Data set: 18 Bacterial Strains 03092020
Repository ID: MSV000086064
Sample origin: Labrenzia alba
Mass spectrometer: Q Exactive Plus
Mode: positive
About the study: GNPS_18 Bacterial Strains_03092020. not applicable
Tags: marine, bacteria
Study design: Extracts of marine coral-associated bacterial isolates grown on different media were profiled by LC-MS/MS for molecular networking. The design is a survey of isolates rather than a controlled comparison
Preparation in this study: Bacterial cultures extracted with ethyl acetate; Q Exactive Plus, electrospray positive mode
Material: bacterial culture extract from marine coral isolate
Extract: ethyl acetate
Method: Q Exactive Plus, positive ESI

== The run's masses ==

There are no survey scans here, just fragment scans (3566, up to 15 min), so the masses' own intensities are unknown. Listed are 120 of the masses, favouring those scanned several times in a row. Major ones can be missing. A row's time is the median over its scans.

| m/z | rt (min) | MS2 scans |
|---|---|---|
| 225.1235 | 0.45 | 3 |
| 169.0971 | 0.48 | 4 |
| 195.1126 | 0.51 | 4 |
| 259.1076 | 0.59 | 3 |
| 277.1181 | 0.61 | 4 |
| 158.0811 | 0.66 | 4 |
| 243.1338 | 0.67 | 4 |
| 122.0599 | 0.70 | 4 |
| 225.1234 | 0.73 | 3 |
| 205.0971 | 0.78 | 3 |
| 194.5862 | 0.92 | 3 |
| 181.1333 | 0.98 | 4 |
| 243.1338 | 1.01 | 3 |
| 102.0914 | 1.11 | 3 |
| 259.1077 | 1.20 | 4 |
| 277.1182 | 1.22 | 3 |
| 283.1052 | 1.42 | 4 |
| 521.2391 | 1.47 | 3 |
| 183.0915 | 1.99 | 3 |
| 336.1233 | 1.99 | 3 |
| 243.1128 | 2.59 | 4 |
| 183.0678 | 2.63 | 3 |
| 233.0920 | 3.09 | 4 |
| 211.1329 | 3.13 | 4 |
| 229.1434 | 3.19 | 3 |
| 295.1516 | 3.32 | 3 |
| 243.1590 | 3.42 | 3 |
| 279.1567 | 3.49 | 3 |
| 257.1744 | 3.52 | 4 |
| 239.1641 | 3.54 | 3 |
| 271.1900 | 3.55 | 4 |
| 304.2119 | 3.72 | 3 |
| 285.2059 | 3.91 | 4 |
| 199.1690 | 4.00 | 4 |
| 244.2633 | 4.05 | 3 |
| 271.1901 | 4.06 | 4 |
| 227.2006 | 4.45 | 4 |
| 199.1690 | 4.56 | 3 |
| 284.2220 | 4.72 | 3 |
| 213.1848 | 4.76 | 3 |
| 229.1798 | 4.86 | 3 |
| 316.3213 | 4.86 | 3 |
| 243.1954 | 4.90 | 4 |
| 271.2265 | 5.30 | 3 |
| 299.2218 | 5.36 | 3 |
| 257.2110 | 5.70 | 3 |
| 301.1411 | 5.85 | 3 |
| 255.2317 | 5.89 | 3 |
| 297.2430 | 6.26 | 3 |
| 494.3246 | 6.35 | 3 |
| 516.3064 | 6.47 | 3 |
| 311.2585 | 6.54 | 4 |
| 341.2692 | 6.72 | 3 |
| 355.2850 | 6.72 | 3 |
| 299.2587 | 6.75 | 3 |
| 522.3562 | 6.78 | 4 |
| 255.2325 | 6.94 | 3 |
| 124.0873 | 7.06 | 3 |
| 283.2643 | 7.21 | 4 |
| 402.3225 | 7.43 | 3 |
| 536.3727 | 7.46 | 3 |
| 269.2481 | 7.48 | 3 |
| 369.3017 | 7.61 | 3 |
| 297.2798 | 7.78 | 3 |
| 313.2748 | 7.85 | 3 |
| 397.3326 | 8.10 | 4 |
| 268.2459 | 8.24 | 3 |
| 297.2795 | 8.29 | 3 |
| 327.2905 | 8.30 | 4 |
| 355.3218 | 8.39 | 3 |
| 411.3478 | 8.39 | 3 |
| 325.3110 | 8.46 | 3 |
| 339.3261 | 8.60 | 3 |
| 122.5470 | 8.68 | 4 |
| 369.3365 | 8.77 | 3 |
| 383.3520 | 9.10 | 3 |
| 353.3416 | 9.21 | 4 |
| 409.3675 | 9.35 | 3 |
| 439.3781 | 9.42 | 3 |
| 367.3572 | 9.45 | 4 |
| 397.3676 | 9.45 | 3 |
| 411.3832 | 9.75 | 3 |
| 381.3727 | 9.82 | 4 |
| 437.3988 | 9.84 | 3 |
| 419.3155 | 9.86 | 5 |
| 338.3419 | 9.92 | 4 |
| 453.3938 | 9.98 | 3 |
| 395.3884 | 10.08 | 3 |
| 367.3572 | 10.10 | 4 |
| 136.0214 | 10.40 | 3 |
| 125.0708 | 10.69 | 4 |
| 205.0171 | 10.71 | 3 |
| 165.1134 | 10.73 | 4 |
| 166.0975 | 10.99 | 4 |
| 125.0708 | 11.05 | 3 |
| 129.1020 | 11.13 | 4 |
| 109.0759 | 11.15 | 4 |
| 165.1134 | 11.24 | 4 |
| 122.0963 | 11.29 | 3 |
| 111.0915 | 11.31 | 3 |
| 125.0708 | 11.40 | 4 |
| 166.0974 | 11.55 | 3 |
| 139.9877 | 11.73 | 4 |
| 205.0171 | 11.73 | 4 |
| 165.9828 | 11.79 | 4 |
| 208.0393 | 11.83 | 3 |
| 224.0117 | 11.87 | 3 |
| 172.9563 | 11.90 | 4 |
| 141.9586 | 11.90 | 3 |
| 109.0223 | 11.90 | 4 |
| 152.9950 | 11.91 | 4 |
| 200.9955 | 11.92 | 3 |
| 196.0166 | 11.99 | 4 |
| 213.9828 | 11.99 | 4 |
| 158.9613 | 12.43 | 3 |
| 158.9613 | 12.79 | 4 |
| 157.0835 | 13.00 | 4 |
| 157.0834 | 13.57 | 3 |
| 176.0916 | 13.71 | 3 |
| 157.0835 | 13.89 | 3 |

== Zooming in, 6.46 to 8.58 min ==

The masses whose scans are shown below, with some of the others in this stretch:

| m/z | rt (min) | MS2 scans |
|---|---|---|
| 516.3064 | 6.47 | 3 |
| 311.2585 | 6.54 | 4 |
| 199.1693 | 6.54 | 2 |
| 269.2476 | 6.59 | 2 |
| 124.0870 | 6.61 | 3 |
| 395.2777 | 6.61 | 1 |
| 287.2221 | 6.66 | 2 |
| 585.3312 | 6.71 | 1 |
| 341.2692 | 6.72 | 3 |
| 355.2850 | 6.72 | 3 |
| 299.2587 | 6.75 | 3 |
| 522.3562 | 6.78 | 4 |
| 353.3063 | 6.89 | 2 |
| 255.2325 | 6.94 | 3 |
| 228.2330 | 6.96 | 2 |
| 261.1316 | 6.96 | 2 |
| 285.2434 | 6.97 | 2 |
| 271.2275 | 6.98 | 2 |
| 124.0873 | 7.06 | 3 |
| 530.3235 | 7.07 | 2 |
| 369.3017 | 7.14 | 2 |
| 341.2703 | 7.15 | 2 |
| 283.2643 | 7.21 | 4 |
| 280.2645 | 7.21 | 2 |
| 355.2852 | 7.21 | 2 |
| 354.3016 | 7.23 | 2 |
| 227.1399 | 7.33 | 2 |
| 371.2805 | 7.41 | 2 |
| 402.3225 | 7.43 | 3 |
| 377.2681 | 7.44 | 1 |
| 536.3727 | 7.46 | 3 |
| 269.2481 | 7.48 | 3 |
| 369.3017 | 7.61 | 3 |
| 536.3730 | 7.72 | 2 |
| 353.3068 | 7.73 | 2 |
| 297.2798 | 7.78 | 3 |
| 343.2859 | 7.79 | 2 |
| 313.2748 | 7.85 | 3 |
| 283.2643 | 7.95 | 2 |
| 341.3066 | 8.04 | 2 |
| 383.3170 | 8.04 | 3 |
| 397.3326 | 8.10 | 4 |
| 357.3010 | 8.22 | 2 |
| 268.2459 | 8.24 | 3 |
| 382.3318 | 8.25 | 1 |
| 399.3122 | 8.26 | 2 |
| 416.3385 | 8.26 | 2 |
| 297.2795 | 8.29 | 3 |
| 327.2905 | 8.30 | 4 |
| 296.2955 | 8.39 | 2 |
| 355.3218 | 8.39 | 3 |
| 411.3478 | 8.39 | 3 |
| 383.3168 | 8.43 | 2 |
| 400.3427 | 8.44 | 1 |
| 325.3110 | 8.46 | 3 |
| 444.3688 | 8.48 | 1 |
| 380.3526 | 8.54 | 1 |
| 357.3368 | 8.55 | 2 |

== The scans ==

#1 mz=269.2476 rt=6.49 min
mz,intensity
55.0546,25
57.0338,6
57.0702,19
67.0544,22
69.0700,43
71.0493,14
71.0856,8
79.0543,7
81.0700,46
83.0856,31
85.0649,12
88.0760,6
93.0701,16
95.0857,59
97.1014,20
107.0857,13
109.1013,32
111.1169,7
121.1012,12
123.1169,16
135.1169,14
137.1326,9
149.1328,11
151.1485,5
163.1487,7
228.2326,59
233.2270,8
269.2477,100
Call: The ion is C17H33O2+.
Fragment ions: m/z 269.2477 C17H33O2+ precursor; m/z 233.2270 C17H29+ (loss of 2 H2O); m/z 151.1485 C11H19+; m/z 137.1326 C10H17+; m/z 135.1169 C10H15+; m/z 123.1169 C9H15+; m/z 121.1012 C9H13+; m/z 111.1169 C8H15+; m/z 109.1013 C8H13+; m/z 107.0857 C8H11+; m/z 97.1014 C7H13+; m/z 95.0857 C7H11+; m/z 93.0701 C7H9+; m/z 85.0649 C5H9O+; m/z 83.0856 C6H11+; m/z 81.0700 C6H9+; m/z 79.0543 C6H7+; m/z 71.0856 C5H11+; m/z 71.0493 C4H7O+; m/z 69.0700 C5H9+; m/z 67.0544 C5H7+; m/z 57.0702 C4H9+; m/z 57.0338 C3H5O+; m/z 55.0546 C4H7+

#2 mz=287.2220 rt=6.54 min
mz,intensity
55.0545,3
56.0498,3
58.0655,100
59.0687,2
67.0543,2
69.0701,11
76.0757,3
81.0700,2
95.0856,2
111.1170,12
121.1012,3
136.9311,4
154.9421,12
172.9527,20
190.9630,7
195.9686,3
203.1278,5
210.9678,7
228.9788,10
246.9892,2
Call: The ion is C16H31O4+. This scan alone may not settle the call. Some main peaks are unassigned, so the spectrum may be mixed.

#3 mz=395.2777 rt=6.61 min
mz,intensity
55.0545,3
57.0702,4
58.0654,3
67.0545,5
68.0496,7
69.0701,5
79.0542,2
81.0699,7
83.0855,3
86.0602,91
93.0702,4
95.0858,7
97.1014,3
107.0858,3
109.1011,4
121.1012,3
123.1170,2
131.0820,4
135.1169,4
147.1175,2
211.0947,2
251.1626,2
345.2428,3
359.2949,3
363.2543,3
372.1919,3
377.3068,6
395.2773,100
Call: Small ions: 95.0858 C7H11+, 86.0602 C4H8NO+, 81.0699 C6H9+, 69.0701 C5H9+, 68.0496 C4H6N+, 67.0545 C5H7+. No formula scored well. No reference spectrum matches.

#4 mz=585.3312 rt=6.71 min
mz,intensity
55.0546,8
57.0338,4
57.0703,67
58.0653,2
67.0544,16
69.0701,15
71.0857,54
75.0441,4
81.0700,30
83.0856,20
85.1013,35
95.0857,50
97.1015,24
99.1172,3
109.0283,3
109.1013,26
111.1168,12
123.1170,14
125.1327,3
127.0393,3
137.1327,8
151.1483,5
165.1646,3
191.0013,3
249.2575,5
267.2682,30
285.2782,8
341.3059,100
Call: Tentatively the lipid SQMG 18:0 (C27H52O11S, [M+H]+).
Fragment ions: m/z 341.3059 C21H41O3+; m/z 285.2782 C18H37O2+; m/z 267.2682 C18H35O+; m/z 249.2575 C18H33+; m/z 151.1483 C11H19+; m/z 137.1327 C10H17+; m/z 123.1170 C9H15+; m/z 111.1168 C8H15+; m/z 109.1013 C8H13+; m/z 97.1015 C7H13+; m/z 95.0857 C7H11+; m/z 85.1013 C6H13+; m/z 83.0856 C6H11+; m/z 81.0700 C6H9+; m/z 71.0857 C5H11+; m/z 69.0701 C5H9+; m/z 67.0544 C5H7+; m/z 57.0703 C4H9+; m/z 57.0338 C3H5O+; m/z 55.0546 C4H7+

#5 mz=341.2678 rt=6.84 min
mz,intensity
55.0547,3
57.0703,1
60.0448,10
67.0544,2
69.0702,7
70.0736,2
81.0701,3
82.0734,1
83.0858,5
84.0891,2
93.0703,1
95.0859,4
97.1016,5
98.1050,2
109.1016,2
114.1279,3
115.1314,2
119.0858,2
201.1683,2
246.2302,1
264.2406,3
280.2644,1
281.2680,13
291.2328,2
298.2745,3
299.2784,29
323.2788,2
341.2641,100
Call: Small ions: 119.0858 C9H11+, 114.1279 C7H16N+, 109.1016 C8H13+, 97.1016 C7H13+, 95.0859 C7H11+, 83.0858 C6H11+, 81.0701 C6H9+, 69.0702 C5H9+, 67.0544 C5H7+, 60.0448 C2H6NO+, 55.0547 C4H7+. No formula scored well. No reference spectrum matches.

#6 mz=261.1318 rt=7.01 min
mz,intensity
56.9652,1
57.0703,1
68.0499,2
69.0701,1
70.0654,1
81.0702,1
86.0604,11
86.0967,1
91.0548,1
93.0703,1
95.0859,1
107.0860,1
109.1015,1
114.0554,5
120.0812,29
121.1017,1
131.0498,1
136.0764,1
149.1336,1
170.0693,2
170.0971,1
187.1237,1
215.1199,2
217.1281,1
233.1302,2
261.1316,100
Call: Small ions: 120.0812 C8H10N+, 114.0554 C5H8NO2+, 86.0604 C4H8NO+, 68.0499 C4H6N+. No formula scored well. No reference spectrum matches.

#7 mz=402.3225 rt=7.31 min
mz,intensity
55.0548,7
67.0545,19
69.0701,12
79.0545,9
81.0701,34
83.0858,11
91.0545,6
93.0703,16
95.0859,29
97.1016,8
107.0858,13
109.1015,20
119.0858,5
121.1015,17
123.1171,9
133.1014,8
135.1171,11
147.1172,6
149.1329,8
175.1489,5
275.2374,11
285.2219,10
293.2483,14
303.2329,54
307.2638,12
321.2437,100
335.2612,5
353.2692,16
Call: C22H44NO5+; most likely C22H40O5 as [M+NH4]+. No structure assigned.
Fragment ions: m/z 353.2692 C21H37O4+; m/z 321.2437 C20H33O3+; m/z 307.2638 C20H35O2+; m/z 303.2329 C20H31O2+; m/z 293.2483 C19H33O2+; m/z 285.2219 C20H29O+; m/z 275.2374 C19H31O+; m/z 175.1489 C13H19+; m/z 149.1329 C11H17+; m/z 147.1172 C11H15+; m/z 135.1171 C10H15+; m/z 133.1014 C10H13+; m/z 123.1171 C9H15+; m/z 121.1015 C9H13+; m/z 119.0858 C9H11+; m/z 109.1015 C8H13+; m/z 107.0858 C8H11+; m/z 97.1016 C7H13+; m/z 95.0859 C7H11+; m/z 93.0703 C7H9+; m/z 91.0545 C7H7+; m/z 83.0858 C6H11+; m/z 81.0701 C6H9+; m/z 79.0545 C6H7+; m/z 69.0701 C5H9+; m/z 67.0545 C5H7+; m/z 55.0548 C4H7+

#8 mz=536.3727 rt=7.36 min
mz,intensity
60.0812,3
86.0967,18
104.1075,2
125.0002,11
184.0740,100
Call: lysophosphatidylcholine; LPC 19:1; C27H54NO7P; [M+H]+.
Fragment ions: m/z 184.0740 C5H15NO4P+; m/z 125.0002 C2H6O4P+; m/z 86.0967 C5H12N+

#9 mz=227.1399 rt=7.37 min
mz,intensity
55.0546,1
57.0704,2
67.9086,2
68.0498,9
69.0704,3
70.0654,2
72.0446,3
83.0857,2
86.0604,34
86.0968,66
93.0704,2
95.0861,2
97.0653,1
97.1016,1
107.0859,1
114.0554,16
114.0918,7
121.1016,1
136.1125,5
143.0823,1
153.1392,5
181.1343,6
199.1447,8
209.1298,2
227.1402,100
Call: Neutral formula C11H18N2O3 ([M+H]+); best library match cyclo(L-Leu-L-4-Hyp), SMILES CC(C)CC1NC(=O)C2CC(O)CN2C1=O. No standard was run, so an isomer is possible.
Fragment ions: m/z 227.1402 C11H19N2O3+ precursor; m/z 199.1447 C10H19N2O2+ (loss of CO); m/z 181.1343 C10H17N2O+ (loss of CH2O2); m/z 153.1392 C9H17N2+ (loss of C2H2O3); m/z 143.0823 C6H11N2O2+ (loss of C5H8O); m/z 136.1125 C9H14N+ (loss of C2H5NO3); m/z 114.0918 C6H12NO+; m/z 114.0554 C5H8NO2+; m/z 86.0968 C5H12N+; m/z 86.0604 C4H8NO+; m/z 68.0498 C4H6N+

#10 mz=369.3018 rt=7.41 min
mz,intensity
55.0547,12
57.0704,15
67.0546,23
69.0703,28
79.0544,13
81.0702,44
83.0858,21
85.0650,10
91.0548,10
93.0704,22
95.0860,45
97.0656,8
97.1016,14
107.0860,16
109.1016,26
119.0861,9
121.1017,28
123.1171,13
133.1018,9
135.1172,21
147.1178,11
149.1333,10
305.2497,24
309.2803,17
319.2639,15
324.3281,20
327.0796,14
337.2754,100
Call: Ion formula probably C22H41O4+.
Fragment ions: m/z 337.2754 C21H37O3+ (loss of CH4O); m/z 319.2639 C21H35O2+; m/z 309.2803 C20H37O2+ (loss of C2H4O2); m/z 149.1333 C11H17+; m/z 147.1178 C11H15+; m/z 135.1172 C10H15+; m/z 133.1018 C10H13+; m/z 123.1171 C9H15+; m/z 121.1017 C9H13+; m/z 119.0861 C9H11+; m/z 109.1016 C8H13+; m/z 107.0860 C8H11+; m/z 97.1016 C7H13+; m/z 97.0656 C6H9O+; m/z 95.0860 C7H11+; m/z 93.0704 C7H9+; m/z 91.0548 C7H7+; m/z 85.0650 C5H9O+; m/z 83.0858 C6H11+; m/z 81.0702 C6H9+; m/z 79.0544 C6H7+; m/z 69.0703 C5H9+; m/z 67.0546 C5H7+; m/z 57.0704 C4H9+; m/z 55.0547 C4H7+

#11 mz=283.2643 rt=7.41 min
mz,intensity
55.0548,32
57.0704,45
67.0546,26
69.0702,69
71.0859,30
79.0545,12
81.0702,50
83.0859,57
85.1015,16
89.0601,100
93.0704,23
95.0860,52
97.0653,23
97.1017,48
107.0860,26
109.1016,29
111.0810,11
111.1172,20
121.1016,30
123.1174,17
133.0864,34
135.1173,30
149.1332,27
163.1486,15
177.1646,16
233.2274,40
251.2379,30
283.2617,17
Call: C18H35O2+; most likely C18H34O2 as [M+H]+. No structure assigned.
Fragment ions: m/z 283.2617 C18H35O2+ precursor; m/z 251.2379 C17H31O+ (loss of CH4O); m/z 233.2274 C17H29+; m/z 149.1332 C11H17+; m/z 135.1173 C10H15+; m/z 123.1174 C9H15+; m/z 121.1016 C9H13+; m/z 111.1172 C8H15+; m/z 111.0810 C7H11O+; m/z 109.1016 C8H13+; m/z 107.0860 C8H11+; m/z 97.1017 C7H13+; m/z 97.0653 C6H9O+; m/z 95.0860 C7H11+; m/z 93.0704 C7H9+; m/z 85.1015 C6H13+; m/z 83.0859 C6H11+; m/z 81.0702 C6H9+; m/z 79.0545 C6H7+; m/z 71.0859 C5H11+; m/z 69.0702 C5H9+; m/z 67.0546 C5H7+; m/z 57.0704 C4H9+; m/z 55.0548 C4H7+

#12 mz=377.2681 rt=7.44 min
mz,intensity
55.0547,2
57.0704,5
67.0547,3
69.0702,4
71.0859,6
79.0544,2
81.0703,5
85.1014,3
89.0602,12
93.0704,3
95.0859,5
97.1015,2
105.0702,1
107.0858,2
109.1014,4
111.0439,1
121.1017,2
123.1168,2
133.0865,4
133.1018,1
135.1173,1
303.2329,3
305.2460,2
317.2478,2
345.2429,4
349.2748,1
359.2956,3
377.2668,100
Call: C21H38NaO4+; most likely C21H38O4 as [M+Na]+. No structure assigned.
Chance of each structure for C21H38O4 [M+Na]+: CCCCCC(C)(O)CCC1CCC(=O)C1CCCCCCC(=O)O (0.08); none of these (0.92)
Fragment ions: m/z 377.2668 C21H38NaO4+ precursor; m/z 317.2478 C21H33O2+; m/z 305.2460 C18H34NaO2+ (loss of C3H4O2); m/z 303.2329 C20H31O2+; m/z 135.1173 C10H15+; m/z 133.1018 C10H13+; m/z 123.1168 C9H15+; m/z 121.1017 C9H13+; m/z 111.0439 C6H7O2+; m/z 109.1014 C8H13+; m/z 107.0858 C8H11+; m/z 105.0702 C8H9+; m/z 97.1015 C7H13+; m/z 95.0859 C7H11+; m/z 93.0704 C7H9+; m/z 85.1014 C6H13+; m/z 81.0703 C6H9+; m/z 79.0544 C6H7+; m/z 71.0859 C5H11+; m/z 69.0702 C5H9+; m/z 67.0547 C5H7+; m/z 57.0704 C4H9+; m/z 55.0547 C4H7+

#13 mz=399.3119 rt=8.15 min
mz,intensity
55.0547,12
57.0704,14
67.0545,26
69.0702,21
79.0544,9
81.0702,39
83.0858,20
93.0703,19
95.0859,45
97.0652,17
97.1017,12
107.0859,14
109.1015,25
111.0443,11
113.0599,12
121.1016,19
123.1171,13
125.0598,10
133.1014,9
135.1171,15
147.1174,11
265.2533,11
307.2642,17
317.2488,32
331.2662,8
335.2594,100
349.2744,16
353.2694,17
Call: C23H43O5+; most likely C23H42O5 as [M+H]+. No structure assigned.
Chance of each structure for C23H42O5 [M+H]+: CCCCCCCCCCCCCCCC1(OC)C=CC(CC(=O)OC)OO1 (0.43); none of these (0.57)
Fragment ions: m/z 353.2694 C21H37O4+ (loss of C2H6O); m/z 349.2744 C22H37O3+; m/z 335.2594 C21H35O3+; m/z 317.2488 C21H33O2+; m/z 307.2642 C20H35O2+ (loss of C3H8O3); m/z 265.2533 C18H33O+; m/z 147.1174 C11H15+; m/z 135.1171 C10H15+; m/z 133.1014 C10H13+; m/z 125.0598 C7H9O2+; m/z 123.1171 C9H15+; m/z 121.1016 C9H13+; m/z 113.0599 C6H9O2+; m/z 111.0443 C6H7O2+; m/z 109.1015 C8H13+; m/z 107.0859 C8H11+; m/z 97.1017 C7H13+; m/z 97.0652 C6H9O+; m/z 95.0859 C7H11+; m/z 93.0703 C7H9+; m/z 83.0858 C6H11+; m/z 81.0702 C6H9+; m/z 79.0544 C6H7+; m/z 69.0702 C5H9+; m/z 67.0545 C5H7+; m/z 57.0704 C4H9+; m/z 55.0547 C4H7+

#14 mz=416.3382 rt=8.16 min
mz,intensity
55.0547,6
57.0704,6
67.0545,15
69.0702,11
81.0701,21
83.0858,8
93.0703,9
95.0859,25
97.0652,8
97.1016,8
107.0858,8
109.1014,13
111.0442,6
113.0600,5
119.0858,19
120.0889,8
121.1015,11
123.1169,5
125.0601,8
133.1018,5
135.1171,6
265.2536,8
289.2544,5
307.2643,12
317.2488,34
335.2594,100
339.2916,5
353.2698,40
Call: Appears at about the same time as scan 13, and together they fit one molecule, C23H42O5, as [M+H]+ there and [M+NH4]+ here. So this ion is probably C23H46NO5+.
Fragment ions: m/z 353.2698 C21H37O4+; m/z 335.2594 C21H35O3+; m/z 317.2488 C21H33O2+; m/z 307.2643 C20H35O2+; m/z 265.2536 C18H33O+; m/z 135.1171 C10H15+; m/z 133.1018 C10H13+; m/z 125.0601 C7H9O2+; m/z 123.1169 C9H15+; m/z 121.1015 C9H13+; m/z 119.0858 C9H11+; m/z 113.0600 C6H9O2+; m/z 111.0442 C6H7O2+; m/z 109.1014 C8H13+; m/z 107.0858 C8H11+; m/z 97.1016 C7H13+; m/z 97.0652 C6H9O+; m/z 95.0859 C7H11+; m/z 93.0703 C7H9+; m/z 83.0858 C6H11+; m/z 81.0701 C6H9+; m/z 69.0702 C5H9+; m/z 67.0545 C5H7+; m/z 57.0704 C4H9+; m/z 55.0547 C4H7+

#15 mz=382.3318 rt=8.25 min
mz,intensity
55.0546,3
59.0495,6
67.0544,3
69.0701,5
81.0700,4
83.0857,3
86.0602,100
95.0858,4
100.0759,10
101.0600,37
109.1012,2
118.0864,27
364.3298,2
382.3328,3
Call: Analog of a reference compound (CCCCCCCCCCCCCCCC(=O)NCCCCC(=O)O); mass difference +26.0157, +C2H2. Formula C23H43NO3, [M+H]+. Most simply C2H2 more (two carbons and a double bond), position undetermined.
Fragment ions: m/z 382.3328 C23H44NO3+ precursor; m/z 118.0864 C5H12NO2+; m/z 109.1012 C8H13+; m/z 101.0600 C5H9O2+; m/z 100.0759 C5H10NO+; m/z 95.0858 C7H11+; m/z 86.0602 C4H8NO+; m/z 83.0857 C6H11+; m/z 81.0700 C6H9+; m/z 69.0701 C5H9+; m/z 67.0544 C5H7+; m/z 59.0495 C3H7O+; m/z 55.0546 C4H7+

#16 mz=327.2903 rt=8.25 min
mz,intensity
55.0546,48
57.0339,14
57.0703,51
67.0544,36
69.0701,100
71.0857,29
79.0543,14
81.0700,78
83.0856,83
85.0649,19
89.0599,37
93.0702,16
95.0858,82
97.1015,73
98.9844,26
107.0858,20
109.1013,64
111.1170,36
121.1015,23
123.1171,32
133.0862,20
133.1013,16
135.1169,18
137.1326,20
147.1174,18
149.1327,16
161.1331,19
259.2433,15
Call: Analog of Methyl 12-hydroxyoctadecanoate (CCCCCCC(O)CCCCCCCCCCC(=O)OC); mass difference +12.0000, +C. Likely C20H38O3, observed as [M+H]+. The scaffold is a hypothesis.
Fragment ions: m/z 259.2433 C19H31+; m/z 161.1331 C12H17+; m/z 149.1327 C11H17+; m/z 147.1174 C11H15+; m/z 137.1326 C10H17+; m/z 135.1169 C10H15+; m/z 133.1013 C10H13+; m/z 123.1171 C9H15+; m/z 121.1015 C9H13+; m/z 111.1170 C8H15+; m/z 109.1013 C8H13+; m/z 107.0858 C8H11+; m/z 97.1015 C7H13+; m/z 95.0858 C7H11+; m/z 93.0702 C7H9+; m/z 85.0649 C5H9O+; m/z 83.0856 C6H11+; m/z 81.0700 C6H9+; m/z 79.0543 C6H7+; m/z 71.0857 C5H11+; m/z 69.0701 C5H9+; m/z 67.0544 C5H7+; m/z 57.0703 C4H9+; m/z 57.0339 C3H5O+; m/z 55.0546 C4H7+

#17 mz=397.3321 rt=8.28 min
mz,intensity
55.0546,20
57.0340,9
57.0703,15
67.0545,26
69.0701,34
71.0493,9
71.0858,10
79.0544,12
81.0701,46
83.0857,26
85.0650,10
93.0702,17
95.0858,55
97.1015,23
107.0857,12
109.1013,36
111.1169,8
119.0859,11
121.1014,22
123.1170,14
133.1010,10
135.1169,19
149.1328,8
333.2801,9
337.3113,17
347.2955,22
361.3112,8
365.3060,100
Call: The ion is C24H45O4+.
Fragment ions: m/z 365.3060 C23H41O3+ (loss of CH4O); m/z 361.3112 C24H41O2+ (loss of 2 H2O); m/z 347.2955 C23H39O2+; m/z 337.3113 C22H41O2+ (loss of C2H4O2); m/z 333.2801 C22H37O2+; m/z 149.1328 C11H17+; m/z 135.1169 C10H15+; m/z 133.1010 C10H13+; m/z 123.1170 C9H15+; m/z 121.1014 C9H13+; m/z 119.0859 C9H11+; m/z 111.1169 C8H15+; m/z 109.1013 C8H13+; m/z 107.0857 C8H11+; m/z 97.1015 C7H13+; m/z 95.0858 C7H11+; m/z 93.0702 C7H9+; m/z 85.0650 C5H9O+; m/z 83.0857 C6H11+; m/z 81.0701 C6H9+; m/z 79.0544 C6H7+; m/z 71.0858 C5H11+; m/z 71.0493 C4H7O+; m/z 69.0701 C5H9+; m/z 67.0545 C5H7+; m/z 57.0703 C4H9+; m/z 57.0340 C3H5O+; m/z 55.0546 C4H7+

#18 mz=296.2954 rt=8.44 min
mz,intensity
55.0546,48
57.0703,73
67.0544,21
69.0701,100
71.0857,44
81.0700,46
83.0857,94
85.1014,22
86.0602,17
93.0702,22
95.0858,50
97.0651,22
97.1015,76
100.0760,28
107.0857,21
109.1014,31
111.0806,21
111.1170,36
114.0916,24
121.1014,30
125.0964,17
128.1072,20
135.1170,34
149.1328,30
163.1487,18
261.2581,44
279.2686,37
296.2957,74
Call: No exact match. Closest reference: FA 22:1 amide ([M+H]+ 338.3417), shifted by -42.0470 (-C3H6). So [M+H]+ of C19H37NO. Most simply C3H6 fewer (shorter chain), position undetermined.
Fragment ions: m/z 296.2957 C19H38NO+ precursor; m/z 279.2686 C19H35O+ (loss of NH3); m/z 261.2581 C19H33+ (loss of H2O + NH3); m/z 149.1328 C11H17+; m/z 135.1170 C10H15+; m/z 128.1072 C7H14NO+; m/z 125.0964 C8H13O+; m/z 121.1014 C9H13+; m/z 114.0916 C6H12NO+; m/z 111.1170 C8H15+; m/z 111.0806 C7H11O+; m/z 109.1014 C8H13+; m/z 107.0857 C8H11+; m/z 100.0760 C5H10NO+; m/z 97.1015 C7H13+; m/z 97.0651 C6H9O+; m/z 95.0858 C7H11+; m/z 93.0702 C7H9+; m/z 86.0602 C4H8NO+; m/z 85.1014 C6H13+; m/z 83.0857 C6H11+; m/z 81.0700 C6H9+; m/z 71.0857 C5H11+; m/z 69.0701 C5H9+; m/z 67.0544 C5H7+; m/z 57.0703 C4H9+; m/z 55.0546 C4H7+

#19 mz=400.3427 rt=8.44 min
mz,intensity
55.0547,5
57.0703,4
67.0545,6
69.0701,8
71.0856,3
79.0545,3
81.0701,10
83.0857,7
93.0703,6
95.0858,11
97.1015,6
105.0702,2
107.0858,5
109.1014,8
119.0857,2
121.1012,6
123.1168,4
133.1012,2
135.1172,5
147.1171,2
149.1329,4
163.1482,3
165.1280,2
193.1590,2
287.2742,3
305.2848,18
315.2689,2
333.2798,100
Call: The ion is C23H46NO4+.
Fragment ions: m/z 333.2798 C22H37O2+; m/z 305.2848 C21H37O+; m/z 135.1172 C10H15+; m/z 123.1168 C9H15+; m/z 121.1012 C9H13+; m/z 109.1014 C8H13+; m/z 107.0858 C8H11+; m/z 97.1015 C7H13+; m/z 95.0858 C7H11+; m/z 93.0703 C7H9+; m/z 83.0857 C6H11+; m/z 81.0701 C6H9+; m/z 69.0701 C5H9+; m/z 67.0545 C5H7+; m/z 55.0547 C4H7+

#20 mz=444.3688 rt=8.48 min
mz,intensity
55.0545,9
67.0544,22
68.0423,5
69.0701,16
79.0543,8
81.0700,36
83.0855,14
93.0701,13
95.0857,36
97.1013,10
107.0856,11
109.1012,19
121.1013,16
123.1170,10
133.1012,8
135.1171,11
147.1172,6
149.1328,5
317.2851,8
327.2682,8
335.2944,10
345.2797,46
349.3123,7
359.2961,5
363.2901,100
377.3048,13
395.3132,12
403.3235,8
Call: The ion is C25H50NO5+.
Fragment ions: m/z 377.3048 C24H41O3+; m/z 363.2901 C23H39O3+; m/z 359.2961 C24H39O2+; m/z 345.2797 C23H37O2+; m/z 335.2944 C22H39O2+; m/z 327.2682 C23H35O+; m/z 317.2851 C22H37O+; m/z 149.1328 C11H17+; m/z 147.1172 C11H15+; m/z 135.1171 C10H15+; m/z 133.1012 C10H13+; m/z 123.1170 C9H15+; m/z 121.1013 C9H13+; m/z 109.1012 C8H13+; m/z 107.0856 C8H11+; m/z 97.1013 C7H13+; m/z 95.0857 C7H11+; m/z 93.0701 C7H9+; m/z 83.0855 C6H11+; m/z 81.0700 C6H9+; m/z 79.0543 C6H7+; m/z 69.0701 C5H9+; m/z 67.0544 C5H7+; m/z 55.0545 C4H7+

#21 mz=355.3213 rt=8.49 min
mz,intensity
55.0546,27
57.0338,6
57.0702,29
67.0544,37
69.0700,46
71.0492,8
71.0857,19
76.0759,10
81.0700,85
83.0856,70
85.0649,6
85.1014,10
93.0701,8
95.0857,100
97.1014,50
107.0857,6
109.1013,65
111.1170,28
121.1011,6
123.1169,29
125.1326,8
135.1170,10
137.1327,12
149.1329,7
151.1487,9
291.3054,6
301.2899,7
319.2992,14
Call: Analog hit: FA 22:1 | [M+H]+ | delta +15.9949 | +O. Formula C22H42O3, [M+H]+. Suggests an extra oxygen (hydroxylated or oxidized form).
Fragment ions: m/z 319.2992 C22H39O+ (loss of 2 H2O); m/z 151.1487 C11H19+; m/z 149.1329 C11H17+; m/z 137.1327 C10H17+; m/z 135.1170 C10H15+; m/z 125.1326 C9H17+; m/z 123.1169 C9H15+; m/z 121.1011 C9H13+; m/z 111.1170 C8H15+; m/z 109.1013 C8H13+; m/z 107.0857 C8H11+; m/z 97.1014 C7H13+; m/z 95.0857 C7H11+; m/z 93.0701 C7H9+; m/z 85.1014 C6H13+; m/z 85.0649 C5H9O+; m/z 83.0856 C6H11+; m/z 81.0700 C6H9+; m/z 71.0857 C5H11+; m/z 71.0492 C4H7O+; m/z 69.0700 C5H9+; m/z 67.0544 C5H7+; m/z 57.0702 C4H9+; m/z 57.0338 C3H5O+; m/z 55.0546 C4H7+

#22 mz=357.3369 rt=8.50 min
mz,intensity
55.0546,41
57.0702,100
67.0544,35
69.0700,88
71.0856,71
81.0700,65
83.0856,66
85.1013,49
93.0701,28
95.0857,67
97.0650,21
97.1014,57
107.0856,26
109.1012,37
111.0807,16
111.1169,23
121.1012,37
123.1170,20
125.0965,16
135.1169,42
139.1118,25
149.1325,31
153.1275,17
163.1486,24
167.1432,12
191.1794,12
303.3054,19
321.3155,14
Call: Level 3: related to FA 22:1, with +H2O (+18.0106 Da). That gives C22H45O3+. Probably water added: a hydrated form, or a less dehydrated ion of the same compound; the site is not known.
Fragment ions: m/z 321.3155 C22H41O+ (loss of 2 H2O); m/z 303.3054 C22H39+ (loss of 3 H2O); m/z 191.1794 C14H23+; m/z 167.1432 C11H19O+; m/z 163.1486 C12H19+; m/z 153.1275 C10H17O+; m/z 149.1325 C11H17+; m/z 139.1118 C9H15O+; m/z 135.1169 C10H15+; m/z 125.0965 C8H13O+; m/z 123.1170 C9H15+; m/z 121.1012 C9H13+; m/z 111.1169 C8H15+; m/z 111.0807 C7H11O+; m/z 109.1012 C8H13+; m/z 107.0856 C8H11+; m/z 97.1014 C7H13+; m/z 97.0650 C6H9O+; m/z 95.0857 C7H11+; m/z 93.0701 C7H9+; m/z 85.1013 C6H13+; m/z 83.0856 C6H11+; m/z 81.0700 C6H9+; m/z 71.0856 C5H11+; m/z 69.0700 C5H9+; m/z 67.0544 C5H7+; m/z 57.0702 C4H9+; m/z 55.0546 C4H7+

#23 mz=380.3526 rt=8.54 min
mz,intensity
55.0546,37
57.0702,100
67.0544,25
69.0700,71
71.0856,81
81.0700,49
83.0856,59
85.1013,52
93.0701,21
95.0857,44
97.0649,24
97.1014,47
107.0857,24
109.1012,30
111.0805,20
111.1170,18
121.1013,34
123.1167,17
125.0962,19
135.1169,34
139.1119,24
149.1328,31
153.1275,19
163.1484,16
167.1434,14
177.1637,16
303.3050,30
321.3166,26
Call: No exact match. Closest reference: FA 22:1 amide ([M+H]+ 338.3417), shifted by +42.0106 (+C2H2O). So [M+H]+ of C24H45NO2. Suggests an acetyl group added. The scaffold is a hypothesis.
Fragment ions: m/z 321.3166 C22H41O+ (loss of C2H5NO); m/z 303.3050 C22H39+ (loss of C2H7NO2); m/z 177.1637 C13H21+; m/z 167.1434 C11H19O+; m/z 163.1484 C12H19+; m/z 153.1275 C10H17O+; m/z 149.1328 C11H17+; m/z 139.1119 C9H15O+; m/z 135.1169 C10H15+; m/z 125.0962 C8H13O+; m/z 123.1167 C9H15+; m/z 121.1013 C9H13+; m/z 111.1170 C8H15+; m/z 111.0805 C7H11O+; m/z 109.1012 C8H13+; m/z 107.0857 C8H11+; m/z 97.1014 C7H13+; m/z 97.0649 C6H9O+; m/z 95.0857 C7H11+; m/z 93.0701 C7H9+; m/z 85.1013 C6H13+; m/z 83.0856 C6H11+; m/z 81.0700 C6H9+; m/z 71.0856 C5H11+; m/z 69.0700 C5H9+; m/z 67.0544 C5H7+; m/z 57.0702 C4H9+; m/z 55.0546 C4H7+

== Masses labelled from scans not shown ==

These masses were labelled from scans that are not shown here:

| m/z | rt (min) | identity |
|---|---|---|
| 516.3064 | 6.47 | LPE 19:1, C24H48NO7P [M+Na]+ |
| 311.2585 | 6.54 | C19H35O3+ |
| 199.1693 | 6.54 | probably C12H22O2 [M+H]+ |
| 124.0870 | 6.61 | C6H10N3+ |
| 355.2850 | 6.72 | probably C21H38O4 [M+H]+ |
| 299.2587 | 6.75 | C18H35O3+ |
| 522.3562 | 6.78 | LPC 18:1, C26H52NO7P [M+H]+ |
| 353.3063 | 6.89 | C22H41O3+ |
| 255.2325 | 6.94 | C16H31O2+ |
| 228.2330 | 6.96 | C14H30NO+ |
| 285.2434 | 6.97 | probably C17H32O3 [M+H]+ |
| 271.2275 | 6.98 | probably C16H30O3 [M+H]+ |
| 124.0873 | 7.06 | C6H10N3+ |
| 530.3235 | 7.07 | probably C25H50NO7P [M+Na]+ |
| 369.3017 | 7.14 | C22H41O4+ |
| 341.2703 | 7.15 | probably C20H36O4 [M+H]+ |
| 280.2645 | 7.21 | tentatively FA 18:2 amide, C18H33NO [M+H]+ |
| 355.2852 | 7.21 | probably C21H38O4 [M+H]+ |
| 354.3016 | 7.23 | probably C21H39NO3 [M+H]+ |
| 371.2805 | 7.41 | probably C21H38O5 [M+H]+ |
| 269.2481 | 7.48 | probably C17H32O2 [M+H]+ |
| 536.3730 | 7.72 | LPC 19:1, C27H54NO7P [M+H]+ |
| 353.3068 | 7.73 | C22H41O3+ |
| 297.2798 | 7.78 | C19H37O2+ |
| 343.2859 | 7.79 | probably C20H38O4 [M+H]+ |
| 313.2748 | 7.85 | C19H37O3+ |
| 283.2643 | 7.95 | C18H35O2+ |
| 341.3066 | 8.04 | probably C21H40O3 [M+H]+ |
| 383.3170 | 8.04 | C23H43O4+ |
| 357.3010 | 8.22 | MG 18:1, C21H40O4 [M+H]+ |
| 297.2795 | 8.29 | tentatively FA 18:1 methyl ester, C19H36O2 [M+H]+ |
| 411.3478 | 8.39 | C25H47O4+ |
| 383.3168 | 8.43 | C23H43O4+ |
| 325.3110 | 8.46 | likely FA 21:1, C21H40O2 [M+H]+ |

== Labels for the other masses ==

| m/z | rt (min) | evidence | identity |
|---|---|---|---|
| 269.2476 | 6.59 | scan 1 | C17H33O2+ |
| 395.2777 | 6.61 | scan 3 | unassigned |
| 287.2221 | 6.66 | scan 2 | probably C16H31O4+ (the spectrum may be mixed) |
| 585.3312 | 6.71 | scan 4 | tentatively SQMG 18:0, C27H52O11S [M+H]+ |
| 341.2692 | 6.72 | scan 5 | unassigned |
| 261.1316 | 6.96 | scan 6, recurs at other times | unassigned (perhaps background, or a peak's tail) |
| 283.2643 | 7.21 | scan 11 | probably C18H34O2 [M+H]+ |
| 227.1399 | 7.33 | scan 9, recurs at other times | putatively cyclo(L-Leu-L-4-Hyp) or an isomer, C11H18N2O3 [M+H]+ (perhaps background, or a peak's tail) |
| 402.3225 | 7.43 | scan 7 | probably C22H40O5 [M+NH4]+ |
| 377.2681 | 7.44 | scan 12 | probably C21H38O4 [M+Na]+ |
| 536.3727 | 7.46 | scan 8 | LPC 19:1, C27H54NO7P [M+H]+ |
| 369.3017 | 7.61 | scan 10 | tentatively C22H41O4+ |
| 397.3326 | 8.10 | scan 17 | C24H45O4+ |
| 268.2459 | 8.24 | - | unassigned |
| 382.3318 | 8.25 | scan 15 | probably C23H43NO3 [M+H]+ |
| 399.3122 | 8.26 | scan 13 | probably C23H42O5 [M+H]+ |
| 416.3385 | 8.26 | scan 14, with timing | probably [M+NH4]+ of the molecule that gives 399.3122 (C23H42O5) |
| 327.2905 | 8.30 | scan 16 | probably C20H38O3 [M+H]+ |
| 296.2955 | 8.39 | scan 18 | probably C19H37NO [M+H]+ |
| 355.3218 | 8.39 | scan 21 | probably C22H42O3 [M+H]+ |
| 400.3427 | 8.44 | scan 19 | C23H46NO4+ |
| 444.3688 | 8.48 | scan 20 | C25H50NO5+ |
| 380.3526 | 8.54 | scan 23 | probably C24H45NO2 [M+H]+ |
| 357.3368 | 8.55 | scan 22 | C22H45O3+ |

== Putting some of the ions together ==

- At 8.26 min, 2 masses probably come from one molecule, C23H42O5: 399.3122 [M+H]+ and 416.3385 [M+NH4]+.